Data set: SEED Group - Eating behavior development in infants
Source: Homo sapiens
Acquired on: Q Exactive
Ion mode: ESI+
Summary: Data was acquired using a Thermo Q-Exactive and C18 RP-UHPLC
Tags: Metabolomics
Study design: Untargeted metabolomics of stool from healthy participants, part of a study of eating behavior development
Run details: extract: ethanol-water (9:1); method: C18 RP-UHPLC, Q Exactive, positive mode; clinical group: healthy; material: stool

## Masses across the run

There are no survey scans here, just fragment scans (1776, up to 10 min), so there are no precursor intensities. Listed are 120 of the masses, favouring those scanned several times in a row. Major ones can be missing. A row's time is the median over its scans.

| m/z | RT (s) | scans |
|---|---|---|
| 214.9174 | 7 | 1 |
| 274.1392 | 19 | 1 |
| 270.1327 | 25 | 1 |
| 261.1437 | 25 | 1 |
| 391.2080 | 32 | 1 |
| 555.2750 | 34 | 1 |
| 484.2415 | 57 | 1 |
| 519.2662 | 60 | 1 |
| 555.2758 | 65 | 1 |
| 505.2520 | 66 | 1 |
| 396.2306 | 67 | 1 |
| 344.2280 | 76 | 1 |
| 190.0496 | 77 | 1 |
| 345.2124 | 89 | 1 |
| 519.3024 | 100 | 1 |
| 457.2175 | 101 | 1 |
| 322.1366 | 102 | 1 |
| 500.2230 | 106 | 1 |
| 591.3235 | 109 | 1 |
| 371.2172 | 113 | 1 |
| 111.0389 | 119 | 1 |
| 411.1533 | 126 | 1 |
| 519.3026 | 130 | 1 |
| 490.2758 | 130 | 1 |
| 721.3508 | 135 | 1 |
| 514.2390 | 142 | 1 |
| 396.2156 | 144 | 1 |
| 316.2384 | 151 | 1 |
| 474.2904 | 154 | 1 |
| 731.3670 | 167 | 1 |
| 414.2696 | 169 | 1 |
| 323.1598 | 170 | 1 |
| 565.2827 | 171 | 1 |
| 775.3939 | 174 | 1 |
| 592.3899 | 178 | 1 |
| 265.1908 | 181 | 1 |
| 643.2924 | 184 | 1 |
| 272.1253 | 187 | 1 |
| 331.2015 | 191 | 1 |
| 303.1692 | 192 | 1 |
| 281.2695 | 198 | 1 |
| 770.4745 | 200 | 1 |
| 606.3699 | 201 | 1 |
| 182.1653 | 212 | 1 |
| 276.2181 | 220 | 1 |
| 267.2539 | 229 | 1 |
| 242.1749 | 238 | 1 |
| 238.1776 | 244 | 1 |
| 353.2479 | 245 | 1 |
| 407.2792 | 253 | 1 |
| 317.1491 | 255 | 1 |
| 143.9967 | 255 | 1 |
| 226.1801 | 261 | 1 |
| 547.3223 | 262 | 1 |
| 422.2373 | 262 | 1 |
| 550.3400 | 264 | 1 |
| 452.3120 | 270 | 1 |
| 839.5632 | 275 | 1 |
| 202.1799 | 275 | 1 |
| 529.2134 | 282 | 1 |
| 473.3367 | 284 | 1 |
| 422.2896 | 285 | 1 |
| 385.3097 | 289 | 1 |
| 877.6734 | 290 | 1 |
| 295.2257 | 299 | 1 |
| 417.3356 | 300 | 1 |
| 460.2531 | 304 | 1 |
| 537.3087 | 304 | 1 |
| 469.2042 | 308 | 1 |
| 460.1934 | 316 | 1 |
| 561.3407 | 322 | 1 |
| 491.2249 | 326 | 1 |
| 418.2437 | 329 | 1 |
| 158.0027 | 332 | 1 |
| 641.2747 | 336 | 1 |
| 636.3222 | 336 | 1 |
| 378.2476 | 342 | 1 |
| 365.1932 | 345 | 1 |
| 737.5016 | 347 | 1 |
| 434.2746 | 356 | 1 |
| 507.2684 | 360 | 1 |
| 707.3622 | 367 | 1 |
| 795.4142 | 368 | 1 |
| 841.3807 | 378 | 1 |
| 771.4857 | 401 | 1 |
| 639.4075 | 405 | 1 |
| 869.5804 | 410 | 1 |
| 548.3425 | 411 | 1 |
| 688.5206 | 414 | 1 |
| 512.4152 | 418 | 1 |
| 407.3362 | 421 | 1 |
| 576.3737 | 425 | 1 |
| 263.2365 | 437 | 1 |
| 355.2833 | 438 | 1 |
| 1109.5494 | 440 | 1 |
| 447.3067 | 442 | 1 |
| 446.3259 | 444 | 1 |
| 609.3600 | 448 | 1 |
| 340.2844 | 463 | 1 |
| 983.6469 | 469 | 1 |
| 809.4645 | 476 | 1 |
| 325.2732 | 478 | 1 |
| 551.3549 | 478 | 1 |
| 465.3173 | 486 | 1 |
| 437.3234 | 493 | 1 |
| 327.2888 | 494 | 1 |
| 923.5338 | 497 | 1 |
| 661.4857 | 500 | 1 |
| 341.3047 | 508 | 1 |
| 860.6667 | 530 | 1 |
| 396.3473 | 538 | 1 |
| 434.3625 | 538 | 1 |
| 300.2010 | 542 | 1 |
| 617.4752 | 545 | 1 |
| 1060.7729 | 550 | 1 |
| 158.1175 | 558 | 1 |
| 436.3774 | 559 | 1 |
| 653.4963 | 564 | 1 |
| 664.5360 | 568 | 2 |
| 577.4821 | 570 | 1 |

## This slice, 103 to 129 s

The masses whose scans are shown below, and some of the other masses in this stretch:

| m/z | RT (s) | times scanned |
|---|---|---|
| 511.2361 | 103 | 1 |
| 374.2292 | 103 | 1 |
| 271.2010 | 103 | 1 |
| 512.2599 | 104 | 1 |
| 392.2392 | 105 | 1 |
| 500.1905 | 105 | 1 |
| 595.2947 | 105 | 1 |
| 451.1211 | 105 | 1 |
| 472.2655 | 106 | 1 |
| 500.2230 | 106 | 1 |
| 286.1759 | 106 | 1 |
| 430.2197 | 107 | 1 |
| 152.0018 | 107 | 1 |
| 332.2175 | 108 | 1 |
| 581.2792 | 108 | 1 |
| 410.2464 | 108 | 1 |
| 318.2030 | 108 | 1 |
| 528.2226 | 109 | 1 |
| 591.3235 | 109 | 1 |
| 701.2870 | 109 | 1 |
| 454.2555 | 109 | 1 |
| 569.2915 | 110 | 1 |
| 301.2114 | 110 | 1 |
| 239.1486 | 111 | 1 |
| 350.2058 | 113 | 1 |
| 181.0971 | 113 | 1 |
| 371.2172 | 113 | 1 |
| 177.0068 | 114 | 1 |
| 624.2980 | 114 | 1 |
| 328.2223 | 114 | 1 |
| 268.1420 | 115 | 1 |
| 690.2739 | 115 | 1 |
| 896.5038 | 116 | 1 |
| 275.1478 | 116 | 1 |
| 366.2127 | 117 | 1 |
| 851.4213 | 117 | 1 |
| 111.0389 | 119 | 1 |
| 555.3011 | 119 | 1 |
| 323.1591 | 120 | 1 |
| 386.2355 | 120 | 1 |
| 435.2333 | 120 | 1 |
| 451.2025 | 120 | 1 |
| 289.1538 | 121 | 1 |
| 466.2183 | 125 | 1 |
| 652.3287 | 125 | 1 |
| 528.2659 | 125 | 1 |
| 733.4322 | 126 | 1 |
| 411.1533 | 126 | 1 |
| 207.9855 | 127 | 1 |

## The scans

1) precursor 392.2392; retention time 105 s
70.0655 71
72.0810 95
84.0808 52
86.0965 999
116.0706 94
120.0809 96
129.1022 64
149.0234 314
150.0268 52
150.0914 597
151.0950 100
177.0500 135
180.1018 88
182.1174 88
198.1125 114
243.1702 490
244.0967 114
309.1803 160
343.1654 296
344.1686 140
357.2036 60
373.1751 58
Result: Best ion formula, uncertain: C17H34N3O7+. This ion alone may not settle the call. Estimated probability 0.82.

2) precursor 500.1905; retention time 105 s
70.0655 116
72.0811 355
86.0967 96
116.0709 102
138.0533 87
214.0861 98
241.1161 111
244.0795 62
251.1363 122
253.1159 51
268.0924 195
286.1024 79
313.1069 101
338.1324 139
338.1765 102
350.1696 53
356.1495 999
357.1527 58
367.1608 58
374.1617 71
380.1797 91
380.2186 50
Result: Low-mass fragments fit 116.0709 C5H10NO2+, 86.0967 C5H12N+, 72.0811 C4H10N+, 70.0655 C4H8N+. Formula: undetermined. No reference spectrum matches.

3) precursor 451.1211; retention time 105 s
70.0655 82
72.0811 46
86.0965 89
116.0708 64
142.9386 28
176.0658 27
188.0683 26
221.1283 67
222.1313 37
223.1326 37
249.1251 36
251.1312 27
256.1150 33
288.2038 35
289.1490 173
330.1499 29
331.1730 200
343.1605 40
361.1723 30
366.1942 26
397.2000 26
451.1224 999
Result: Low-mass fragments fit 116.0708 C5H10NO2+, 86.0965 C5H12N+, 72.0811 C4H10N+, 70.0655 C4H8N+. Commonly read as 86.0965 (leucine or isoleucine immonium), 70.0655 (proline immonium), though other structures fit. Formula: undetermined. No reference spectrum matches.

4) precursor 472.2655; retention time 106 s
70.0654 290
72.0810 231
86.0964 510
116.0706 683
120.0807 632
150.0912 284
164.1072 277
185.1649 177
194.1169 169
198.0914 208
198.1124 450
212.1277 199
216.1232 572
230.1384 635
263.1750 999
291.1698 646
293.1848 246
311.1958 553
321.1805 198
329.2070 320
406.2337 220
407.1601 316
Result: Low-mass fragments fit 164.1072 C10H14NO+, 120.0807 C8H10N+, 116.0706 C5H10NO2+, 86.0964 C5H12N+, 70.0654 C4H8N+. Commonly read as 120.0807 (phenylalanine immonium), 86.0964 (leucine or isoleucine immonium), 70.0654 (proline immonium), though other structures fit. Formula: undetermined. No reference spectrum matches.

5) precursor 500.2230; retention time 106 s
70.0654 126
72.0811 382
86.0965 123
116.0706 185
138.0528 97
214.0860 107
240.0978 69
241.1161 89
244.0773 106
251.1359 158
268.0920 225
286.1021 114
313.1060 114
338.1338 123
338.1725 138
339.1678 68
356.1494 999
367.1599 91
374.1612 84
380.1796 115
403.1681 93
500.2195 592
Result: Losses from the precursor: C6H10O5 to 338.1725. Best ion formula, uncertain: C20H35N3NaO10+. Estimated probability 0.77.
Structure candidates for C20H35N3O10 [M+Na]+, most likely first: CC(C)CC(NC(=O)C(CO)NCC(=O)C(O)C(O)C(O)CO)C(=O)N1CCCC1C(=O)O (in silico): 7% | CCC(C)C(NC(=O)C(CO)NCC(=O)C(O)C(O)C(O)CO)C(=O)N1CCCC1C(=O)O (in silico): 4% | none of these: 89%

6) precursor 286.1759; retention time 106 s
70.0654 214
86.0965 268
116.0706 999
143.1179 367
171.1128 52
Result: [M+H]+ of C13H23N3O4; a weak lead is Ala-Val-Pro, CC(N)C(=O)NC(C(=O)N1CCCC1C(=O)O)C(C)C or something close to it. Estimated probability 0.52. Likely class: Carboxylic acids and derivatives.
Structure candidates for C13H23N3O4 [M+H]+, most likely first: Ala-Val-Pro, CC(N)C(=O)NC(C(=O)N1CCCC1C(=O)O)C(C)C: 46% | Val-Ala-Pro, CC(NC(=O)C(N)C(C)C)C(=O)N1CCCC1C(=O)O: 4% | CC(C)CC(N)C(=O)NCC(=O)N1CCCC1C(=O)O: 4% | none of these: 46%

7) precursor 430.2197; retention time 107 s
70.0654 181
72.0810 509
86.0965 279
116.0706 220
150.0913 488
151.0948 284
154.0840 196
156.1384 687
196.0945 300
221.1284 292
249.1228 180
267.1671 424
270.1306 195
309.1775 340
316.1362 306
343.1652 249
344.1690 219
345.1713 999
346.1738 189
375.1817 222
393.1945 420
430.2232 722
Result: Low-mass fragments fit 156.1384 C9H18NO+, 150.0913 C9H12NO+, 116.0706 C5H10NO2+, 86.0965 C5H12N+, 72.0810 C4H10N+. Commonly read as 86.0965 (leucine or isoleucine immonium), though other structures fit. Formula: undetermined. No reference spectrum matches.

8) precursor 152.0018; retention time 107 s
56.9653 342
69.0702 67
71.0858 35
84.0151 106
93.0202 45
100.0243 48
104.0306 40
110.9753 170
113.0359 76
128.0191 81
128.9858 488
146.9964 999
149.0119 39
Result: Reads as metal adduct ion. Estimated probability 0.70.

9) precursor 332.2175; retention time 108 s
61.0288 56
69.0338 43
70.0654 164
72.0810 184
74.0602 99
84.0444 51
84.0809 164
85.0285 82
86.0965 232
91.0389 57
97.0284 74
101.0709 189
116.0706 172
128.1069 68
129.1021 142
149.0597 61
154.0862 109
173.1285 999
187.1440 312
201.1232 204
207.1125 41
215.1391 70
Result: C15H30N3O5+; most likely C15H29N3O5 as [M+H]+. No structure assigned. Estimated probability 0.95.
Structure candidates for C15H29N3O5 [M+H]+, most likely first: Thr-Val-Leu, CC(C)CC(NC(=O)C(NC(=O)C(N)C(C)O)C(C)C)C(=O)O: 20% | Thr-Val-Ile, CCC(C)C(NC(=O)C(NC(=O)C(N)C(C)O)C(C)C)C(=O)O: 14% | none of these: 66%

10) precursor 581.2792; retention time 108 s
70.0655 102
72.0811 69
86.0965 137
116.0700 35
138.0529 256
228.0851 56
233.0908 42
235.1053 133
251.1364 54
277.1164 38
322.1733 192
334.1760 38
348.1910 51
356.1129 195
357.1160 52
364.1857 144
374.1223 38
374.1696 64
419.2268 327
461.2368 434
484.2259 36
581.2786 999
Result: Losses from the precursor: C6H10O5 to 419.2268. C25H42N4NaO10+; most likely C25H42N4O10 as [M+Na]+. No structure assigned. Estimated probability 0.76.

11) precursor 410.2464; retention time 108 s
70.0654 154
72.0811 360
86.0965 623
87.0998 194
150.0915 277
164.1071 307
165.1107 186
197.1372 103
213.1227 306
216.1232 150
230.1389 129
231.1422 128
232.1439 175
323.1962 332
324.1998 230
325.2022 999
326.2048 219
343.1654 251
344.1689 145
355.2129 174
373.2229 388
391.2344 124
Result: Low-mass fragments fit 164.1071 C10H14NO+, 150.0915 C9H12NO+, 86.0965 C5H12N+, 72.0811 C4H10N+, 70.0654 C4H8N+. Commonly read as 86.0965 (leucine or isoleucine immonium), 70.0654 (proline immonium), though other structures fit. Formula: undetermined. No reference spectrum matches.

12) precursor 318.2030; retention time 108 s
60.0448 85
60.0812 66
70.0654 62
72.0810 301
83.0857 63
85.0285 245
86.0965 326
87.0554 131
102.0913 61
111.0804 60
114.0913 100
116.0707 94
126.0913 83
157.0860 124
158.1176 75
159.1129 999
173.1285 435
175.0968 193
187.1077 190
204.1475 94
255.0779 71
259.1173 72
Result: C14H28N3O5+; most likely C14H27N3O5 as [M+H]+. No structure assigned. Estimated probability 0.94. Likely class: Carboxylic acids and derivatives.
Structure candidates for C14H27N3O5 [M+H]+, most likely first: Ser-Val-Ile, CCC(C)C(NC(=O)C(NC(=O)C(N)CO)C(C)C)C(=O)O: 20% | Ser-Val-Leu, CC(C)CC(NC(=O)C(NC(=O)C(N)CO)C(C)C)C(=O)O: 15% | Ser-Leu-Val, CC(C)CC(NC(=O)C(N)CO)C(=O)NC(C(=O)O)C(C)C: 7% | none of these: 58%

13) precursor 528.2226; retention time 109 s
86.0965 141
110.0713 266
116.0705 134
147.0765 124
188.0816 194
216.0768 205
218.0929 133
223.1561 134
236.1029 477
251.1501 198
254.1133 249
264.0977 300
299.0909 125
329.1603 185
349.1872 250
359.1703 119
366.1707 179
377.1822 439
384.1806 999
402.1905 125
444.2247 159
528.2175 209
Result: Losses from the precursor: C6H10O5 to 366.1707. Low-mass fragments fit 147.0765 C5H11N2O3+, 116.0705 C5H10NO2+, 110.0713 C5H8N3+, 86.0965 C5H12N+. Commonly read as 110.0713 (histidine immonium), though other structures fit. Formula: undetermined. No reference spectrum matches.

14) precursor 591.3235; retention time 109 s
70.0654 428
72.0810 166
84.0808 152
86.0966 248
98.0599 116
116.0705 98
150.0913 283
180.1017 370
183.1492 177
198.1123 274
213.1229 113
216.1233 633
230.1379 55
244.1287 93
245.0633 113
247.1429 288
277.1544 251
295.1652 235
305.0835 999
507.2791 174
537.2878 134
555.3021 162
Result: Losses from the precursor: 2 H2O to 555.3021. Best ion formula, uncertain: C26H47N4O11+. This ion alone may not settle the call. Estimated probability 0.69.

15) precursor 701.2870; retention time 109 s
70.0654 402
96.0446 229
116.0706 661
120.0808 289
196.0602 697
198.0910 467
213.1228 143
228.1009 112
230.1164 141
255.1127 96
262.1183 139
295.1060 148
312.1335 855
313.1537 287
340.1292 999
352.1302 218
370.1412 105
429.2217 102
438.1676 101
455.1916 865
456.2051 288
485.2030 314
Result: Low-mass fragments fit 120.0808 C8H10N+, 116.0706 C5H10NO2+, 96.0446 C5H6NO+, 70.0654 C4H8N+. Commonly read as 120.0808 (phenylalanine immonium), 70.0654 (proline immonium), though other structures fit. Formula: undetermined. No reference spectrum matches.

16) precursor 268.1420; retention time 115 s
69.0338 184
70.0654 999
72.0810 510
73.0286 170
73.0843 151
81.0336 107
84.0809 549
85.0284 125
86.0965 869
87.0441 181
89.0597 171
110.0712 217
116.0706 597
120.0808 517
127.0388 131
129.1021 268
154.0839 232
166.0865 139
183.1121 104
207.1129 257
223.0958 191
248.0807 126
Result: Low-mass fragments fit 120.0808 C8H10N+, 116.0706 C5H10NO2+, 86.0965 C5H12N+, 84.0809 C5H10N+, 70.0654 C4H8N+. Commonly read as 120.0808 (phenylalanine immonium), 86.0965 (leucine or isoleucine immonium), 84.0809 (lysine or pipecolate immonium), though other structures fit. Formula: undetermined. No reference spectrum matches.

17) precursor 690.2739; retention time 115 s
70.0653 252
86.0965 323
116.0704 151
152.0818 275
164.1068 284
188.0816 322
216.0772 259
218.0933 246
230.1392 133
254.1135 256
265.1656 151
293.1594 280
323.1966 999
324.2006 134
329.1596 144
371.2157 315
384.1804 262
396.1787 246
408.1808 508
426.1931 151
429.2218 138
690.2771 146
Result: Low-mass fragments fit 152.0818 C7H10N3O+, 116.0704 C5H10NO2+, 86.0965 C5H12N+, 70.0653 C4H8N+. Commonly read as 86.0965 (leucine or isoleucine immonium), 70.0653 (proline immonium), though other structures fit. Formula: undetermined. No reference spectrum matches.

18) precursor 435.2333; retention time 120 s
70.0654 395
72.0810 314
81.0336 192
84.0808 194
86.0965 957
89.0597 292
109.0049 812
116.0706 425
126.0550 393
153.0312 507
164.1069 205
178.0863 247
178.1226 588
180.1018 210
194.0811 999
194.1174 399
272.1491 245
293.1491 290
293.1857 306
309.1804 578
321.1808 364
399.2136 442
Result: Losses from the precursor: 2 H2O to 399.2136. Low-mass fragments fit 126.0550 C6H8NO2+, 116.0706 C5H10NO2+, 86.0965 C5H12N+, 72.0810 C4H10N+, 70.0654 C4H8N+. Commonly read as 86.0965 (leucine or isoleucine immonium), 70.0654 (proline immonium), though other structures fit. Formula: undetermined. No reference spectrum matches.

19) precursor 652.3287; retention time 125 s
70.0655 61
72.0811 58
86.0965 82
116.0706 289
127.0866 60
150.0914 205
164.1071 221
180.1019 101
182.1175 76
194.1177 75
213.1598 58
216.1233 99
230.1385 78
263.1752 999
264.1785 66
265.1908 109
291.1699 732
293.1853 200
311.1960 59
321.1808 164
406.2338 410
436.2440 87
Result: Low-mass fragments fit 164.1071 C10H14NO+, 150.0914 C9H12NO+, 116.0706 C5H10NO2+, 86.0965 C5H12N+, 70.0655 C4H8N+. Formula: undetermined. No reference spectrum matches.

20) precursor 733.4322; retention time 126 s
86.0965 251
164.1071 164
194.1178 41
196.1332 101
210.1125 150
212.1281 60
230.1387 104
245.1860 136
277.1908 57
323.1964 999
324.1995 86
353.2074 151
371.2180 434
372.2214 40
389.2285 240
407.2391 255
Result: Low-mass fragments fit 164.1071 C10H14NO+, 86.0965 C5H12N+. Commonly read as 86.0965 (leucine or isoleucine immonium), though other structures fit. Formula: undetermined. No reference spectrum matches.

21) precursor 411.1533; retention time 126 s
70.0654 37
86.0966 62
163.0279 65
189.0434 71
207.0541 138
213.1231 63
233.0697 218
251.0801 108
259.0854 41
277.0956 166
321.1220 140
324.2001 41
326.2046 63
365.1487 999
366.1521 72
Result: Losses from the precursor: CH2O2 to 365.1487. Low-mass fragments fit 86.0966 C5H12N+. Candidate ion formulas, none certain: C14H27N4O8S+ 0.25. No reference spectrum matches.

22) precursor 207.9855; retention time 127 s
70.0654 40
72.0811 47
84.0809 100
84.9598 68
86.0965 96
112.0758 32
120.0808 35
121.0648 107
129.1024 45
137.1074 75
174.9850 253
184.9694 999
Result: Probably not a sample metabolite as such: calcium adduct ion, CaC6H6N3OS+. Estimated probability 0.63.

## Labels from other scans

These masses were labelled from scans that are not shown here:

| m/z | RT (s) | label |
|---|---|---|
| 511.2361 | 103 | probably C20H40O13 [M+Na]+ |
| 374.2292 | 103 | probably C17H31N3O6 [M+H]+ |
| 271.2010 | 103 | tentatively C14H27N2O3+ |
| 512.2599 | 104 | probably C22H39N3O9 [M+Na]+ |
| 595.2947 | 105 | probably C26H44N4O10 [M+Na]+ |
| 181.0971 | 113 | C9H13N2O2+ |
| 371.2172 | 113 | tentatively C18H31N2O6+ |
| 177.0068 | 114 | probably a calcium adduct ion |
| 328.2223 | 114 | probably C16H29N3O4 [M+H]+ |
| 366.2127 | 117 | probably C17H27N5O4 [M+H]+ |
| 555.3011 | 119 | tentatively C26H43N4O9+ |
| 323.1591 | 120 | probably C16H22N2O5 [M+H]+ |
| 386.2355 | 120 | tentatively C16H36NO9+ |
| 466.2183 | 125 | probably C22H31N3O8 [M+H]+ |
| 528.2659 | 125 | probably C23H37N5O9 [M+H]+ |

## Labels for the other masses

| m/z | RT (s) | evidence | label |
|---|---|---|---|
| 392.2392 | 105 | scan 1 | tentatively C17H34N3O7+ |
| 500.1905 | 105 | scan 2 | unknown |
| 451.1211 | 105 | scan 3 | unknown |
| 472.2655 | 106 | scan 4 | unknown |
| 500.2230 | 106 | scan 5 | tentatively C20H35N3NaO10+ |
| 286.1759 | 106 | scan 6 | tentatively Ala-Val-Pro or an isomer, C13H23N3O4 [M+H]+ |
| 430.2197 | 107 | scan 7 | unknown |
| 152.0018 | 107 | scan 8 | probably a metal adduct ion |
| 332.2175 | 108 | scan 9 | probably C15H29N3O5 [M+H]+ |
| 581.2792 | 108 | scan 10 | probably C25H42N4O10 [M+Na]+ |
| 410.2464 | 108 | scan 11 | unknown |
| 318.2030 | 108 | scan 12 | probably C14H27N3O5 [M+H]+ |
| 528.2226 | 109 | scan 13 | unknown |
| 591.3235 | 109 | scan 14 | tentatively C26H47N4O11+ |
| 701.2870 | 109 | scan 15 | unknown |
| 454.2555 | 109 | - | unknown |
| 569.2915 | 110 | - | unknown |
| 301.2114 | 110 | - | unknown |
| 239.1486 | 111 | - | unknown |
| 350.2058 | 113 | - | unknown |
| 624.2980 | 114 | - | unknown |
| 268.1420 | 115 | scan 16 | unknown |
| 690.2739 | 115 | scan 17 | unknown |
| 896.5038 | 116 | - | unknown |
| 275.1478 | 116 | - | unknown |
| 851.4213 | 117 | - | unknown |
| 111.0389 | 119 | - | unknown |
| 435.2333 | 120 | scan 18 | unknown |
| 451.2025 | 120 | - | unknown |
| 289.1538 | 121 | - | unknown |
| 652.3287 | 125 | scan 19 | unknown |
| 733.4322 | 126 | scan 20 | unknown |
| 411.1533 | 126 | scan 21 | unknown |
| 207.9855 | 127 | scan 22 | probably a calcium adduct ion |